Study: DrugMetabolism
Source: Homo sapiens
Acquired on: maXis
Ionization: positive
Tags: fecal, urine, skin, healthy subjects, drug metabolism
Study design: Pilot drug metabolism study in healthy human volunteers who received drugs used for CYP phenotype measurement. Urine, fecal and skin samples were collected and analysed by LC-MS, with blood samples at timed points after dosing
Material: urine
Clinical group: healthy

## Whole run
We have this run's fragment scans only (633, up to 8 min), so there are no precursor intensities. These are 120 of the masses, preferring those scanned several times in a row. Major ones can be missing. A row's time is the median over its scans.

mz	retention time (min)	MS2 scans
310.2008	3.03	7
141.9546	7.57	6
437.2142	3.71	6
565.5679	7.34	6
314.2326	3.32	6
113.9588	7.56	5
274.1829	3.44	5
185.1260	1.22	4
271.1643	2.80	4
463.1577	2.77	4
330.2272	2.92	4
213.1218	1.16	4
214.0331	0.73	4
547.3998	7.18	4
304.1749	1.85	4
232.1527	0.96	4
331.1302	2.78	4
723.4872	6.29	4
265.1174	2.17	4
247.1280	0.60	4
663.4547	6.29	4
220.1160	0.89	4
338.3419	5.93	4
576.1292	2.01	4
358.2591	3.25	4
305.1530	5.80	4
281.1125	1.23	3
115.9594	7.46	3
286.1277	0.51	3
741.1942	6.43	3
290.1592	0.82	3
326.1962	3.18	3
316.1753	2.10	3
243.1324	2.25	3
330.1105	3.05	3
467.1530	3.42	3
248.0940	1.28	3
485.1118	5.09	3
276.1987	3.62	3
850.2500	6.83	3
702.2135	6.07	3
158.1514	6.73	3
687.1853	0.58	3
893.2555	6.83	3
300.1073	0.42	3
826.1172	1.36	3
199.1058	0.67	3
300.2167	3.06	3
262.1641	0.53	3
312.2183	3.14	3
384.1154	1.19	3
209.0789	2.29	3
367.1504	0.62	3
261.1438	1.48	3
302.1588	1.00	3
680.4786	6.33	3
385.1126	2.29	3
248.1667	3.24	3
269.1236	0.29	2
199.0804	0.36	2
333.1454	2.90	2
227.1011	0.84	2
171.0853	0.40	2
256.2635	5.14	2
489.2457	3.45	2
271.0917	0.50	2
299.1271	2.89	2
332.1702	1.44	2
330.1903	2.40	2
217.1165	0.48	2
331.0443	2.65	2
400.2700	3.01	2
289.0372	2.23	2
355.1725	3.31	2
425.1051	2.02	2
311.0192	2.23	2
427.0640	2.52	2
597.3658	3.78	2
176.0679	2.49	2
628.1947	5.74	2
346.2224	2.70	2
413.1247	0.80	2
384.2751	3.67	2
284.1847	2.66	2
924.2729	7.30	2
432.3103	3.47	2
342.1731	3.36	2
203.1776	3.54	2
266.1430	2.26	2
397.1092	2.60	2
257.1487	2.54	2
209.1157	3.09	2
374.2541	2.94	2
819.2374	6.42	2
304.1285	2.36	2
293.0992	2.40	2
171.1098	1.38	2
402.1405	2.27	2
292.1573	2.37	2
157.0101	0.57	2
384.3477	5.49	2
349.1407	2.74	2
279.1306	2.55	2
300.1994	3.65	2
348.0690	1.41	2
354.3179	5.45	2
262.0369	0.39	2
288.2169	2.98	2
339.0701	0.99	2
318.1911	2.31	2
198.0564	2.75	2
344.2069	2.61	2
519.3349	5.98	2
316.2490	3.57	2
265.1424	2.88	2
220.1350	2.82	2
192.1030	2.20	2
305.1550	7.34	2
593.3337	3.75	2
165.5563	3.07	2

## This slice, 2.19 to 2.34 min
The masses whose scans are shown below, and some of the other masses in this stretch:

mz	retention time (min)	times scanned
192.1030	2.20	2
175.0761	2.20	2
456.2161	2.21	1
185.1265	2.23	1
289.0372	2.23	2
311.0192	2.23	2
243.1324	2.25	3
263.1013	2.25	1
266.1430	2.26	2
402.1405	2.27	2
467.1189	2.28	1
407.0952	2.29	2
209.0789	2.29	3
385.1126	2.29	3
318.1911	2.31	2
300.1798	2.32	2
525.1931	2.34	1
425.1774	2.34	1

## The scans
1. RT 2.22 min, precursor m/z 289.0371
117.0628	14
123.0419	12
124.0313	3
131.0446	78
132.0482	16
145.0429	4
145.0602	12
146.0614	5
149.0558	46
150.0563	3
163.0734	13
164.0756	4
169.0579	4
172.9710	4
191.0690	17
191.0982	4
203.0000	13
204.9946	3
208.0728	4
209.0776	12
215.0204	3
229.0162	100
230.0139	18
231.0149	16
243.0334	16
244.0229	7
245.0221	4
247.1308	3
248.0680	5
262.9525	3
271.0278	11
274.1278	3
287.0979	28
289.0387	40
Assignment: Losses from the precursor: C2H4O2 to 229.0162, SO3 to 209.0776. No confident formula. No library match.

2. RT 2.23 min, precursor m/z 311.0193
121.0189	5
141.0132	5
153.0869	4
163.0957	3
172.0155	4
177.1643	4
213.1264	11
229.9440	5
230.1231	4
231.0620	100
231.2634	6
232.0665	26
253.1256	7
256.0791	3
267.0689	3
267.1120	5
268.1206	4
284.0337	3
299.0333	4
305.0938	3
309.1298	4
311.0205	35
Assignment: C11H12NaO7S+; most likely C11H12O7S as [M+Na]+. No structure assigned. Another ion of the same compound would help confirm this.
Annotated peaks: 231.0620 C11H12NaO4+ (SO3 lost); 311.0205 C11H12NaO7S+ (precursor)

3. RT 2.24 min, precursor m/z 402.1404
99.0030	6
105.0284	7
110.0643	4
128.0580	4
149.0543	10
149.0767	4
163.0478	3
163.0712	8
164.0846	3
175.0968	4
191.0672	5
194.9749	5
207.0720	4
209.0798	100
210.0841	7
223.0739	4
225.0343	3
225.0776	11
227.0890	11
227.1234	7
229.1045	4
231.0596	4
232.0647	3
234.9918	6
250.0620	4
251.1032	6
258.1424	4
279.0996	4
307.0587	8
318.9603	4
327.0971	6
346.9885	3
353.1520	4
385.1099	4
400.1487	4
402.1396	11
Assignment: C17H24NO10+; most likely C17H20O10 as [M+NH4]+. No structure assigned. A better scan would help confirm this.
Annotated peaks: 209.0798 C11H13O4+; 227.0890 C11H15O5+; 229.1045 C11H17O5+; 402.1396 C17H24NO10+ (precursor)

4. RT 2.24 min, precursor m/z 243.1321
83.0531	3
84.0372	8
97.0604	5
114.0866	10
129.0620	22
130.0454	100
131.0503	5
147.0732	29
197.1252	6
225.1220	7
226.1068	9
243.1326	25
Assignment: C11H19N2O4+; most likely C11H18N2O4 as [M+H]+. No structure assigned. Some main peaks are unassigned, so the spectrum may be mixed.

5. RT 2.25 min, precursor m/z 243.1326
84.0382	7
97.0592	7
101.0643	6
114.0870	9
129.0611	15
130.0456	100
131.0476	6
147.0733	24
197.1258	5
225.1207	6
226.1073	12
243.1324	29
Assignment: C11H19N2O4+; most likely C11H18N2O4 as [M+H]+. No structure assigned. Some main peaks are unassigned, so the spectrum may be mixed.

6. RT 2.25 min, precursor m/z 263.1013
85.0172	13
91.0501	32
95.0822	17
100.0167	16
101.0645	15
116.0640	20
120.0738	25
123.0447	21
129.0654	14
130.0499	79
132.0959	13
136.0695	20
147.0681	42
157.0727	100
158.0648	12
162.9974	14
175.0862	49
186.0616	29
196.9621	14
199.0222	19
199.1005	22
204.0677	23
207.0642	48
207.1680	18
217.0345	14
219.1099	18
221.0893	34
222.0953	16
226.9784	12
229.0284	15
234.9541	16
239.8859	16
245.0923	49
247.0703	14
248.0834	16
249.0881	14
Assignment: C13H15N2O4+; most likely C13H14N2O4 as [M+H]+. No structure assigned. A better scan would help confirm this.
Annotated peaks: 91.0501 C2H7N2O2+; 123.0447 C7H7O2+; 129.0654 C5H9N2O2+; 130.0499 C5H8NO3+; 175.0862 C10H11N2O+ (C3H4O3 lost); 207.0642 C11H11O4+ (C2H4N2 lost); 219.1099 C12H15N2O2+ (CO2 lost); 221.0893 C11H13N2O3+ (C2H2O lost); 245.0923 C13H13N2O3+ (H2O lost); 247.0703 C12H11N2O4+ (CH4 lost); 249.0881 C12H13N2O4+ (CH2 lost)

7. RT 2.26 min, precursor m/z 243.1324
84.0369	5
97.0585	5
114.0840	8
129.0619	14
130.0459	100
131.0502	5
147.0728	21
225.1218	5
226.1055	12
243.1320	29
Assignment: C11H19N2O4+; most likely C11H18N2O4 as [M+H]+. No structure assigned. Some main peaks are unassigned, so the spectrum may be mixed.

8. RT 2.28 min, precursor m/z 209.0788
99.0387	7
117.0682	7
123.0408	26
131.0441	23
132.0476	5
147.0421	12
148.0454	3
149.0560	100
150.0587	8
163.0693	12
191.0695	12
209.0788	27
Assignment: Ion formula C11H13O4+; adduct and structure open. A better scan would help confirm this. Some main peaks are unassigned, so the spectrum may be mixed.

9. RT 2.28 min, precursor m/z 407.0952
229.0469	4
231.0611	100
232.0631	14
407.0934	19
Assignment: Appears at about the same time as scan 3, and together they fit one molecule, C17H20O10, as [M+NH4]+ there and [M+Na]+ here. The ion is then C17H20NaO10+.
Annotated peaks: 231.0611 C11H12NaO4+; 407.0934 C17H20NaO10+ (precursor)

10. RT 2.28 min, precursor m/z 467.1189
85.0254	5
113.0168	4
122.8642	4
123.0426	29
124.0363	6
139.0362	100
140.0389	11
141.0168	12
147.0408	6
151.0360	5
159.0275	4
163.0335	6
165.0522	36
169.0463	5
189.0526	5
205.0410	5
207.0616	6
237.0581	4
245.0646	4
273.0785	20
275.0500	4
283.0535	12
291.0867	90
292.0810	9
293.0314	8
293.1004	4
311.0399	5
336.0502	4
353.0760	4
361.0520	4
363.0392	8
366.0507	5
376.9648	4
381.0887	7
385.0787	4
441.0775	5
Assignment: C21H23O12+; most likely C21H22O12 as [M+H]+. No structure assigned. Likely class: Flavonoids.
Annotated peaks: 123.0426 C7H7O2+; 141.0168 C6H5O4+; 159.0275 C6H7O5+; 165.0522 C9H9O3+; 189.0526 C11H9O3+; 237.0581 C8H13O8+; 291.0867 C15H15O6+; 293.1004 C15H17O6+; 311.0399 C13H11O9+; 361.0520 C17H13O9+
Chance of each structure for C21H22O12 [M+H]+: Epicatechin-7-glucuronide, O=C(O)C1OC(Oc2cc(O)c3c(c2)OC(c2ccc(O)c(O)c2)C(O)C3)C(O)C(O)C1O 0.05; Epicatechin 3-glucuronide, O=C(O)C1OC(OC2Cc3c(O)cc(O)cc3OC2c2ccc(O)c(O)c2)C(O)C(O)C1O 0.04; Catechin 5-glucuronide, O=C(O)C1OC(Oc2cc(O)cc3c2CC(O)C(c2ccc(O)c(O)c2)O3)C(O)C(O)C1O 0.03; Epicatechin-3'-glucuronide, O=C(O)C1OC(Oc2cc(C3Oc4cc(O)cc(O)c4CC3O)ccc2O)C(O)C(O)C1O 0.03; none of these 0.85

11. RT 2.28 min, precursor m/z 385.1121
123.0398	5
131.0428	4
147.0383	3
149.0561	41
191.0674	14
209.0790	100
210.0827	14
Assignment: Elutes with scan 3, and together they fit one molecule, C17H20O10, as [M+NH4]+ there and [M+H]+ here. Without that clue: Losses from the precursor: C6H8O6 to 209.0790. Ranked ion formulas (unconfirmed): C14H23N2NaO7P+ 0.23. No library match.

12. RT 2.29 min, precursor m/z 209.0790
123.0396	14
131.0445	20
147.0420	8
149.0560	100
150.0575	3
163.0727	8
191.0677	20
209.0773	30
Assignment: Ion formula C11H13O4+; adduct and structure open. A better scan would help confirm this. Some main peaks are unassigned, so the spectrum may be mixed.

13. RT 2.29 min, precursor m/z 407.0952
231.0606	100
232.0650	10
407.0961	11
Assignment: Comes out with scan 3, and together they fit one molecule, C17H20O10, as [M+NH4]+ there and [M+Na]+ here. So this ion is probably C17H20NaO10+.
Annotated peaks: 231.0606 C11H12NaO4+; 407.0961 C17H20NaO10+ (precursor)

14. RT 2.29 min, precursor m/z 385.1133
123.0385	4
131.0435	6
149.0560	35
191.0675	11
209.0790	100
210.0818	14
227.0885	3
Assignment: Appears at about the same time as scan 3, and together they fit one molecule, C17H20O10, as [M+NH4]+ there and [M+H]+ here. Going by this scan only: Losses from the precursor: C6H8O6 to 209.0790. Ranked ion formulas (unconfirmed): C18H17N4O6+ 0.16. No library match.

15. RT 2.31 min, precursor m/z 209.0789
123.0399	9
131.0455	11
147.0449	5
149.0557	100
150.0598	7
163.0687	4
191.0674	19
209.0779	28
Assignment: Tentative composition C11H13O4+. A better scan would help confirm this. Some main peaks are unassigned, so the spectrum may be mixed.

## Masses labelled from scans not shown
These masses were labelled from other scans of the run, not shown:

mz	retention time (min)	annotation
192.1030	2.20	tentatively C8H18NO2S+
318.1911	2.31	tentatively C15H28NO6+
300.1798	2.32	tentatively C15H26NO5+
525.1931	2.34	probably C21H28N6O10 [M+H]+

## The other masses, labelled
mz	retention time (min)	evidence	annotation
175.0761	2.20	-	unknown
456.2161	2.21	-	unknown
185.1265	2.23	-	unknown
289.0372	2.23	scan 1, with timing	probably [M+H]+ of the molecule that gives 311.0192 (C11H12O7S)
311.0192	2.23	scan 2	probably C11H12O7S [M+Na]+
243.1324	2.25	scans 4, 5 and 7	probably C11H18N2O4 [M+H]+ (the spectrum may be mixed)
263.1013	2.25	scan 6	probably C13H14N2O4 [M+H]+
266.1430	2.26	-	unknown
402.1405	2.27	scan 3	probably C17H20O10 [M+NH4]+
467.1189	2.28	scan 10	probably C21H22O12 [M+H]+
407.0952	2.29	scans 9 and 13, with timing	probably [M+Na]+ of the molecule that gives 402.1405 (C17H20O10)
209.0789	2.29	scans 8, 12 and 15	probably C11H13O4+ (the spectrum may be mixed)
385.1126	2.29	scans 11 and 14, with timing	probably [M+H]+ of the molecule that gives 402.1405 (C17H20O10)
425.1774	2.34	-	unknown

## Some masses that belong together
- At 2.23 min, 2 masses probably come from one molecule, C11H12O7S: 311.0192 [M+Na]+ and 289.0372 [M+H]+.
- At 2.27 min, 3 masses probably come from one molecule, C17H20O10: 402.1405 [M+NH4]+, 385.1126 [M+H]+ and 407.0952 [M+Na]+.